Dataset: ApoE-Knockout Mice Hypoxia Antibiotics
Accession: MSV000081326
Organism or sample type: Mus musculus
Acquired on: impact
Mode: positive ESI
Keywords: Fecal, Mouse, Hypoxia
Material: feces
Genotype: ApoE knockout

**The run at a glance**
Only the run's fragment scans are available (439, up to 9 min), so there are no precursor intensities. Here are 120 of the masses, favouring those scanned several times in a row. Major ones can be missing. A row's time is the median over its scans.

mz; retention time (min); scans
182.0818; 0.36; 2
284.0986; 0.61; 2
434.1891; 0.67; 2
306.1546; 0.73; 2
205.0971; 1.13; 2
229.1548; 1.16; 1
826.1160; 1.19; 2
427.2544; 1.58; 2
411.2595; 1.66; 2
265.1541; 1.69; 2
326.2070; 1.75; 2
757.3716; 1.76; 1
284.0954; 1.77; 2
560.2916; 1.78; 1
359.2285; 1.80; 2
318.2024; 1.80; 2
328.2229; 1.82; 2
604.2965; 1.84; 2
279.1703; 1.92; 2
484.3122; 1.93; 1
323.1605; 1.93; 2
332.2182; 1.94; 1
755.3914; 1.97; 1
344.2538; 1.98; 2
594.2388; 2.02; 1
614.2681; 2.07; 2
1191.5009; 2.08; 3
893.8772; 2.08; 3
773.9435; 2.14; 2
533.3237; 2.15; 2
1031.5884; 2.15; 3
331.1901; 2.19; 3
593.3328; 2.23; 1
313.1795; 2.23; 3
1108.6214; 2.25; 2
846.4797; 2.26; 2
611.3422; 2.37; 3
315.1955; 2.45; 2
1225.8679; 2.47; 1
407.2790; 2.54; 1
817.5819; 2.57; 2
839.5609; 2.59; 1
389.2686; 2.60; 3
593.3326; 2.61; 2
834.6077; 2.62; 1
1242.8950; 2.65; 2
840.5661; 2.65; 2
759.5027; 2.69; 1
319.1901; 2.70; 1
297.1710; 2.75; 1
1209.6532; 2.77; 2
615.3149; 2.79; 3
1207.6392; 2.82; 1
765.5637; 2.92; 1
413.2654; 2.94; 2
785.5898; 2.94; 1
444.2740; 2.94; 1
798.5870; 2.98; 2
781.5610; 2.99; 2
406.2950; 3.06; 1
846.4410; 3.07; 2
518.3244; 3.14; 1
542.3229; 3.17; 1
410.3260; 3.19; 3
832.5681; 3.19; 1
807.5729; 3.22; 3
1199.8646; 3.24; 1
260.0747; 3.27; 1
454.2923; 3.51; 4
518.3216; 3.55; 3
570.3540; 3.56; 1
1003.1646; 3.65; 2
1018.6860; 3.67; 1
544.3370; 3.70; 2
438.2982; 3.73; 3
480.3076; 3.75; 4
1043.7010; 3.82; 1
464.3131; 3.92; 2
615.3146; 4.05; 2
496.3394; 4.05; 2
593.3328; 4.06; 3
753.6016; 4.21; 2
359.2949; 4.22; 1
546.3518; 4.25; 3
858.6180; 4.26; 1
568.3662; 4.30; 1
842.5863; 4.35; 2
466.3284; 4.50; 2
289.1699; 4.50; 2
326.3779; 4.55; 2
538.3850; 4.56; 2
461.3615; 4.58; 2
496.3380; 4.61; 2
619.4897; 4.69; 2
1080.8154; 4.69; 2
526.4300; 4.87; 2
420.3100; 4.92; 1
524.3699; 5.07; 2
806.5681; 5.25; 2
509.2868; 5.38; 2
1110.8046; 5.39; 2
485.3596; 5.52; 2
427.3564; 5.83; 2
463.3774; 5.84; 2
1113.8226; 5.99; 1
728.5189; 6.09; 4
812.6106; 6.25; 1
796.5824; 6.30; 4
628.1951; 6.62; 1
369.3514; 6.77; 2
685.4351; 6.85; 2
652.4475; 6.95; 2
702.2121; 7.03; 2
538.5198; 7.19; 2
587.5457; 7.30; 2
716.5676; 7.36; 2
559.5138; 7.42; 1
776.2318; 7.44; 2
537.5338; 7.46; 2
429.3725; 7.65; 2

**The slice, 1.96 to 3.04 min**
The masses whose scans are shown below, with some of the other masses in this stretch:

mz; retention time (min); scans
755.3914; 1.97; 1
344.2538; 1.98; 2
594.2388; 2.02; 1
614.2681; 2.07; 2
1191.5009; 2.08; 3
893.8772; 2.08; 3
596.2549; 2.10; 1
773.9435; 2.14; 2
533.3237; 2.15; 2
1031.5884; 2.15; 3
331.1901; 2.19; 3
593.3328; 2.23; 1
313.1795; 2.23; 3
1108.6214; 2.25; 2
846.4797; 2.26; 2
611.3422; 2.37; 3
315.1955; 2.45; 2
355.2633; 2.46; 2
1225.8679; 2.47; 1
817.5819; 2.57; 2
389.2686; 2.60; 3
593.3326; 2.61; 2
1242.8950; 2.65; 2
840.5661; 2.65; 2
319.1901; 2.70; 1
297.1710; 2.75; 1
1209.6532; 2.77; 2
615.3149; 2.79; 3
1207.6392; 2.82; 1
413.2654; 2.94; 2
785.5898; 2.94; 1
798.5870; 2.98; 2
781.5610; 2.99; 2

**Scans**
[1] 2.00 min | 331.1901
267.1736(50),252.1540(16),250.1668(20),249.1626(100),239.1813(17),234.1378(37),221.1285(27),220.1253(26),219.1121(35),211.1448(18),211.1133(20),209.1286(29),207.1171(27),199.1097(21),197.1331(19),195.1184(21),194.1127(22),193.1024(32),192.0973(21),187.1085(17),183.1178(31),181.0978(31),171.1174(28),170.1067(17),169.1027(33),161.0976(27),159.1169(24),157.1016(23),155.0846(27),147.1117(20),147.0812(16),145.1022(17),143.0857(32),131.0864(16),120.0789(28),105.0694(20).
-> Neutral losses: CH2O2 + H2O to 267.1736. Low-mass fragments fit 171.1174 C13H15+, 159.1169 C12H15+, 157.1016 C12H13+, 145.1022 C11H13+, 143.0857 C11H11+, 131.0864 C10H11+, 105.0694 C8H9+.

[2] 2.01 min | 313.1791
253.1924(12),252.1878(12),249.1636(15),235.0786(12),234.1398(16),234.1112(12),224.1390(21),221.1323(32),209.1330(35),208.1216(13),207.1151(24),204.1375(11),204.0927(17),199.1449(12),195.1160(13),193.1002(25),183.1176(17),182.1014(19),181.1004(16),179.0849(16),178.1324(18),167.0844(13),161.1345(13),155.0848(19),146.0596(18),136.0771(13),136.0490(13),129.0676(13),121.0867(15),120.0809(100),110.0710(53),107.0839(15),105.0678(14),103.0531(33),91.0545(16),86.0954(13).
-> Neutral losses: CH2O2 + H2O to 249.1636. Low-mass fragments fit 120.0809 C8H10N+, 110.0710 C5H8N3+, 91.0545 C7H7+.

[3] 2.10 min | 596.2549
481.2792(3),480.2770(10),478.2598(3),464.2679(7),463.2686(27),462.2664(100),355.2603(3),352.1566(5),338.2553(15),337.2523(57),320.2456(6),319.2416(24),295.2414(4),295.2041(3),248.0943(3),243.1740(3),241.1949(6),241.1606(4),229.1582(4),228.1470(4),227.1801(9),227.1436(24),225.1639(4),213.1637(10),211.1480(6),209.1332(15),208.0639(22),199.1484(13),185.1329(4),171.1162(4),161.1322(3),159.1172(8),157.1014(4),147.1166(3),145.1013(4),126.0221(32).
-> Tentatively 3-Sulfocholyltaurine, CC(CCC(=O)NCCS(=O)(=O)O)C1CCC2C3C(O)CC4CC(OS(=O)(=O)O)CCC4(C)C3CC(O)C12C or a related isomer (C26H45NO10S2, [M+H]+).
Ranked candidates for C26H45NO10S2 [M+H]+:
  3-Sulfocholyltaurine, CC(CCC(=O)NCCS(=O)(=O)O)C1CCC2C3C(O)CC4CC(OS(=O)(=O)O)CCC4(C)C3CC(O)C12C: 0.40
  CC(CCC(=O)NCCS(=O)(=O)O)C1CCC2C3C(OS(=O)(=O)O)CC4CC(O)CCC4(C)C3CC(O)C12C: 0.13
  CC(CCC(=O)NCCS(=O)(=O)O)C1CCC2C3C(OS(=O)(=O)O)C(O)C4CC(O)CCC4(C)C3CCC12C: 0.06
  something else: 0.41
Assigned peaks:
  464.2679 C22H42NO7S+
  352.1566 C18H26NO4S+
  337.2523 C24H33O+
  319.2416 C24H31+
  295.2414 C22H31+
  241.1949 C18H25+
  227.1801 C17H23+
  227.1436 C16H19O+
  213.1637 C16H21+
  211.1480 C16H19+
  209.1332 C16H17+
  208.0639 C7H14NO4S+
  199.1484 C15H19+
  185.1329 C14H17+
  171.1162 C13H15+
  159.1172 C12H15+
  126.0221 C2H8NO3S+

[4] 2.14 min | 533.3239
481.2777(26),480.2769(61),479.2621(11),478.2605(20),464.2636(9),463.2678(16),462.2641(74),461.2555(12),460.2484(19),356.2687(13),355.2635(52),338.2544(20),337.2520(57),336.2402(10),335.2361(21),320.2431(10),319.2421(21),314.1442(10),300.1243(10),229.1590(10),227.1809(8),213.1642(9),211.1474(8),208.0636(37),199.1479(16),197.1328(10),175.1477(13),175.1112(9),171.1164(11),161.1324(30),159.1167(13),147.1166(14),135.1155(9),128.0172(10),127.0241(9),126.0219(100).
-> Tentatively taurohyocholic acid, CC(CCC(=O)NCCS(=O)(=O)O)C1CCC2C3C(O)C(O)C4CC(O)CCC4(C)C3CCC12C (C26H45NO7S, [M+NH4]+).
Ranked candidates for C26H45NO7S [M+NH4]+:
  taurohyocholic acid, CC(CCC(=O)NCCS(=O)(=O)O)C1CCC2C3C(O)C(O)C4CC(O)CCC4(C)C3CCC12C: 0.66
  CC(CCC(=O)NCCS(=O)(=O)O)C1CCC2C3(O)CCC4CC(O)CCC4(C)C3CC(O)C12C: 0.05
  something else: 0.29
Assigned peaks:
  480.2769 C26H42NO5S+ loss of 2 H2O + NH3
  461.2555 C23H41O7S+ loss of C3H8N2
  460.2484 C23H40O7S+•
  355.2635 C24H35O2+
  314.1442 C15H24NO4S+
  229.1590 C16H21O+
  227.1809 C17H23+
  213.1642 C16H21+
  211.1474 C16H19+
  208.0636 C7H14NO4S+
  199.1479 C15H19+
  197.1328 C15H17+
  175.1477 C13H19+
  175.1112 C12H15O+
  171.1164 C13H15+
  161.1324 C12H17+
  159.1167 C12H15+
  147.1166 C11H15+
  128.0172 C5H6NOS+
  126.0219 C2H8NO3S+

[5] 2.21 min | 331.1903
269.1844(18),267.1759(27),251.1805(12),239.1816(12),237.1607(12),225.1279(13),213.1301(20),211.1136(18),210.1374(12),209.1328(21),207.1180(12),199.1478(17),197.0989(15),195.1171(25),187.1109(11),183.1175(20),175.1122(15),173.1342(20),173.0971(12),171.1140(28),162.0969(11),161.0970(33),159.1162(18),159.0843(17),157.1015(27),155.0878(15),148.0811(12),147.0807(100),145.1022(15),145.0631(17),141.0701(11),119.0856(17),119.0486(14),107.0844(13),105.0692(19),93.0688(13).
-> C20H27O4+; most likely C20H26O4 as [M+H]+. No structure assigned.
Ranked candidates for C20H26O4 [M+H]+:
  CC=C(C)C(=O)OC1c2c(C)coc2CC2C(=O)CCC(C)C21C: 0.10
  something else: 0.90
Assigned peaks:
  267.1759 C19H23O+ loss of CH2O2 + H2O
  251.1805 C19H23+ loss of CH4O4
  225.1279 C16H17O+
  209.1328 C16H17+
  199.1478 C15H19+
  195.1171 C15H15+
  183.1175 C14H15+
  175.1122 C12H15O+
  173.0971 C12H13O+
  161.0970 C11H13O+
  159.1162 C12H15+
  157.1015 C12H13+
  147.0807 C10H11O+
  145.1022 C11H13+
  141.0701 C11H9+
  119.0856 C9H11+
  119.0486 C8H7O+
  105.0692 C8H9+

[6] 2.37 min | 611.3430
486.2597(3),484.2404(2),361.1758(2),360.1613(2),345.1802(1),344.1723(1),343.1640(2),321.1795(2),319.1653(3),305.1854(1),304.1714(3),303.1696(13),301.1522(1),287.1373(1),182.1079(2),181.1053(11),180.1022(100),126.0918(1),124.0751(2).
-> C33H47N4O7+; most likely C33H46N4O7 as [M+H]+. No structure assigned.
Assigned peaks:
  303.1696 C17H23N2O3+
  180.1022 C10H14NO2+

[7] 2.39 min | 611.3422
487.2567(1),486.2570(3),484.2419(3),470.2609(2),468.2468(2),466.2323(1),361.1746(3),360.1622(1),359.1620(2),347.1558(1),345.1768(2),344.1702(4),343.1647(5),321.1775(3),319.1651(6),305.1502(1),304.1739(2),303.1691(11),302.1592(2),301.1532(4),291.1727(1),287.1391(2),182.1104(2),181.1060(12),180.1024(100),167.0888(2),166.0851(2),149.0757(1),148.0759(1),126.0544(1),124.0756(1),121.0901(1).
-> Best ion formula, uncertain: C33H47N4O7+.
Ranked candidates for C33H46N4O7 [M+H]+:
  CCC1C(C=C2NC(Cc3[nH]c(CC4NC(=O)C(C(C)O)=C4C)c(C)c3CCC(=O)O)=C(CCC(=O)O)C2C)NC(=O)C1C: 0.06
  CC=C1C(O)NC(Cc2[nH]c(C=c3[nH]c(=C(O)C4NC(=O)C(C)C4CC)c(C)c3CCC(=O)O)c(CCC(=O)O)c2C)C1C: 0.05
  CCC1=C(C)C(Cc2[nH]c(Cc3[nH]c(CC4NC(O)C(C)C4CC)c(C)c3CCC(=O)O)c(CCC(=O)O)c2CO)=NC1=O: 0.03
  something else: 0.86
Assigned peaks:
  343.1647 C19H23N2O4+
  319.1651 C17H23N2O4+
  180.1024 C10H14NO2+

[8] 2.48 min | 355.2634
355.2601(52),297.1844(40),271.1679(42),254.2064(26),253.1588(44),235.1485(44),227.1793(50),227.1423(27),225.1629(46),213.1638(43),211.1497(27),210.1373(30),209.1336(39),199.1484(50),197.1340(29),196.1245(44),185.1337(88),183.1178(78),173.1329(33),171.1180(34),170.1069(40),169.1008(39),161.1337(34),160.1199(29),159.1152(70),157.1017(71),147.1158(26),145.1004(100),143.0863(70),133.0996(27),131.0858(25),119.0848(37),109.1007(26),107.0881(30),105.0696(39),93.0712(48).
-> Low-mass fragments fit 173.1329 C13H17+, 169.1008 C13H13+, 157.1017 C12H13+, 143.0863 C11H11+, 131.0858 C10H11+, 109.1007 C8H13+, 105.0696 C8H9+.

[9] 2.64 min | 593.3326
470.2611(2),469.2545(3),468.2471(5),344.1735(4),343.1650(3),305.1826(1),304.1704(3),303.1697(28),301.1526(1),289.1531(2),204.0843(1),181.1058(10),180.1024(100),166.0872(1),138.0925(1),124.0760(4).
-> Tentatively Urobilinogen, CCC1=C(C)C(Cc2[nH]c(Cc3[nH]c(CC4NC(=O)C(C)=C4CC)c(C)c3CCC(=O)O)c(CCC(=O)O)c2C)NC1=O (C33H44N4O6, [M+H]+).
Ranked candidates for C33H44N4O6 [M+H]+:
  Urobilinogen, CCC1=C(C)C(Cc2[nH]c(Cc3[nH]c(CC4NC(=O)C(C)=C4CC)c(C)c3CCC(=O)O)c(CCC(=O)O)c2C)NC1=O: 0.65
  CCC1=C(C)C(Cc2[nH]c(Cc3[nH]c(CC4NC(=O)C(CC)=C4C)c(C)c3CCC(=O)O)c(CCC(=O)O)c2C)NC1=O: 0.06
  something else: 0.29
Assigned peaks:
  303.1697 C17H23N2O3+
  180.1024 C10H14NO2+
  124.0760 C7H10NO+

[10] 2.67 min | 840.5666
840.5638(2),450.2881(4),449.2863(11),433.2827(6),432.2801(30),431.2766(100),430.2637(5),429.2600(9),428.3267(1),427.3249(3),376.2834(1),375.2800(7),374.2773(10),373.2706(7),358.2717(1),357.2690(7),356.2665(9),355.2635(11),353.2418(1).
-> Ion formula C48H80NaO10+; adduct and structure open. What was isolated is the M+1 isotope of that ion.

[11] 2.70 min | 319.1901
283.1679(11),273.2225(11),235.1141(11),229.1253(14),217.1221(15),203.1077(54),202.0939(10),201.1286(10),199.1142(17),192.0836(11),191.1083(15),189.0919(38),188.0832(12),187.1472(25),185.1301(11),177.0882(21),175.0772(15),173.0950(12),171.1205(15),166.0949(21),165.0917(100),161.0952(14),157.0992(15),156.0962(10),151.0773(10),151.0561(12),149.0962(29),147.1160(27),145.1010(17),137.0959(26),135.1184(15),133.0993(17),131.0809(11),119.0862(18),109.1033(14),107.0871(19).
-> Ion formula C19H27O4+; adduct and structure open.

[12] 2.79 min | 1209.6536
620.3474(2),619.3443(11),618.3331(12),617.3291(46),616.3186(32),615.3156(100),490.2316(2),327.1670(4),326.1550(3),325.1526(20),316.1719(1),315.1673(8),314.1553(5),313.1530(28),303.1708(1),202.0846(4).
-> Best ion formula, uncertain: C66H88N8NaO12+. What was isolated is the M+2 isotope of that ion.

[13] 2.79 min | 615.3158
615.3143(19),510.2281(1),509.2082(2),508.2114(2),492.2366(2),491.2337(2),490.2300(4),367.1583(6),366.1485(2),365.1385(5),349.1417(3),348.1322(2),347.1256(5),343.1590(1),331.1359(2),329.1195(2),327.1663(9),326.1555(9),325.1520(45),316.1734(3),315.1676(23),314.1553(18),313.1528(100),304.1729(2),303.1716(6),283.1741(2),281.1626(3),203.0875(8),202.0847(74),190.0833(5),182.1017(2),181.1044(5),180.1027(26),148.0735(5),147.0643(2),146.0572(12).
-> Tentatively Urobilinogen, CCC1=C(C)C(Cc2[nH]c(Cc3[nH]c(CC4NC(=O)C(C)=C4CC)c(C)c3CCC(=O)O)c(CCC(=O)O)c2C)NC1=O (C33H44N4O6, [M+Na]+).
Ranked candidates for C33H44N4O6 [M+Na]+:
  Urobilinogen, CCC1=C(C)C(Cc2[nH]c(Cc3[nH]c(CC4NC(=O)C(C)=C4CC)c(C)c3CCC(=O)O)c(CCC(=O)O)c2C)NC1=O: 0.56
  CCC1=C(C)C(Cc2[nH]c(Cc3[nH]c(CC4NC(=O)C(CC)=C4C)c(C)c3CCC(=O)O)c(CCC(=O)O)c2C)NC1=O: 0.16
  something else: 0.28
Assigned peaks:
  615.3143 precursor
  490.2300 C26H33N3NaO5+
  367.1583 C14H24N4NaO6+
  327.1663 C14H23N4O5+
  313.1528 C16H22N2NaO3+
  202.0847 C10H13NNaO2+
  180.1027 C10H14NO2+
  148.0735 C7H11NNaO+

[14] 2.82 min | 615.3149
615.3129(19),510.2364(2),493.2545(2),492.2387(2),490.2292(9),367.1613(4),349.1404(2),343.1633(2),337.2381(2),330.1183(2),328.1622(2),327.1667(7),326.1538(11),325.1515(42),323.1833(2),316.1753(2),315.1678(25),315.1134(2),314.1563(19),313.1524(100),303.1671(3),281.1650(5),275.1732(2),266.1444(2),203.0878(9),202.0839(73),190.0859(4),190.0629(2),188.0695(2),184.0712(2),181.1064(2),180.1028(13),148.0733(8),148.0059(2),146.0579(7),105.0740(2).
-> Tentatively Urobilinogen, CCC1=C(C)C(Cc2[nH]c(Cc3[nH]c(CC4NC(=O)C(C)=C4CC)c(C)c3CCC(=O)O)c(CCC(=O)O)c2C)NC1=O (C33H44N4O6, [M+Na]+). Class: Tetrapyrroles and derivatives.
Ranked candidates for C33H44N4O6 [M+Na]+:
  Urobilinogen, CCC1=C(C)C(Cc2[nH]c(Cc3[nH]c(CC4NC(=O)C(C)=C4CC)c(C)c3CCC(=O)O)c(CCC(=O)O)c2C)NC1=O: 0.56
  CCC1=C(C)C(Cc2[nH]c(Cc3[nH]c(CC4NC(=O)C(CC)=C4C)c(C)c3CCC(=O)O)c(CCC(=O)O)c2C)NC1=O: 0.16
  something else: 0.28
Assigned peaks:
  615.3129 precursor
  327.1667 C14H23N4O5+
  281.1650 C18H21N2O+
  202.0839 C10H13NNaO2+
  180.1028 C10H14NO2+
  148.0733 C7H11NNaO+
  146.0579 C7H9NNaO+

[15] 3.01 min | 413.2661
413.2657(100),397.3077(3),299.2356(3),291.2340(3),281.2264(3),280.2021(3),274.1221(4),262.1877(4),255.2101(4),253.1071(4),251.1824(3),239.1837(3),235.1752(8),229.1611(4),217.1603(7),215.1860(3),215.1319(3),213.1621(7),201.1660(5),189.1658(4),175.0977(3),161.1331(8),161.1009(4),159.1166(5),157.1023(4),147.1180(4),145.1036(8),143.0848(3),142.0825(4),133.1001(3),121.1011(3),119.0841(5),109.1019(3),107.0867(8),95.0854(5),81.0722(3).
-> Best ion formula, uncertain: C24H38NaO4+.

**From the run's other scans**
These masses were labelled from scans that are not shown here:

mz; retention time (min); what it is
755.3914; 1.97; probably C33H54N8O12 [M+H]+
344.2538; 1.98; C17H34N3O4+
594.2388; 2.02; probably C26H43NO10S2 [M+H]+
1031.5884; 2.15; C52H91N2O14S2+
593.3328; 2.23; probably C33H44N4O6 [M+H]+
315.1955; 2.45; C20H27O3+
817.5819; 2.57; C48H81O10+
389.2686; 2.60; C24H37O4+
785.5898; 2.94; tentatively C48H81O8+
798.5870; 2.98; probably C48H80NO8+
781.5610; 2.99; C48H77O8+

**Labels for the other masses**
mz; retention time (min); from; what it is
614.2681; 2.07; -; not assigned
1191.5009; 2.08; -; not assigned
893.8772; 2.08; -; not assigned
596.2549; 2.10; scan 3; tentatively 3-Sulfocholyltaurine or an isomer, C26H45NO10S2 [M+H]+
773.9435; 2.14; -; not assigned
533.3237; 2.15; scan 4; tentatively taurohyocholic acid, C26H45NO7S [M+NH4]+
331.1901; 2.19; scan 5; probably C20H26O4 [M+H]+
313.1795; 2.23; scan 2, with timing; probably [M+H-H2O]+ of the molecule that gives 331.1901 (C20H26O4)
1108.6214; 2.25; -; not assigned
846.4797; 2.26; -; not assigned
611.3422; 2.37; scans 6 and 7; probably C33H46N4O7 [M+H]+
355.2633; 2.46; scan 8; not assigned
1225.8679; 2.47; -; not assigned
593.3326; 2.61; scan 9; tentatively Urobilinogen, C33H44N4O6 [M+H]+
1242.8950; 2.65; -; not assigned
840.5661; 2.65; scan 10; perhaps an isotope peak of C48H80NaO10+
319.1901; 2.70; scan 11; probably C19H27O4+
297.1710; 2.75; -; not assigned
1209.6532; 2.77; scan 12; perhaps an isotope peak of C66H88N8NaO12+
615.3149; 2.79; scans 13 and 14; tentatively Urobilinogen, C33H44N4O6 [M+Na]+
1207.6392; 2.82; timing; probably [2M+Na]+ of the molecule that gives 615.3149 (tentatively Urobilinogen)
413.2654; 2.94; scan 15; tentatively C24H38NaO4+

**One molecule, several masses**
- At 2.19 min, 2 masses probably come from one molecule, C20H26O4: 331.1901 [M+H]+ and 313.1795 [M+H-H2O]+.
- At 2.79 min, 2 masses probably come from one molecule, tentatively Urobilinogen (C33H44N4O6): 615.3149 [M+Na]+ and 1207.6392 [2M+Na]+.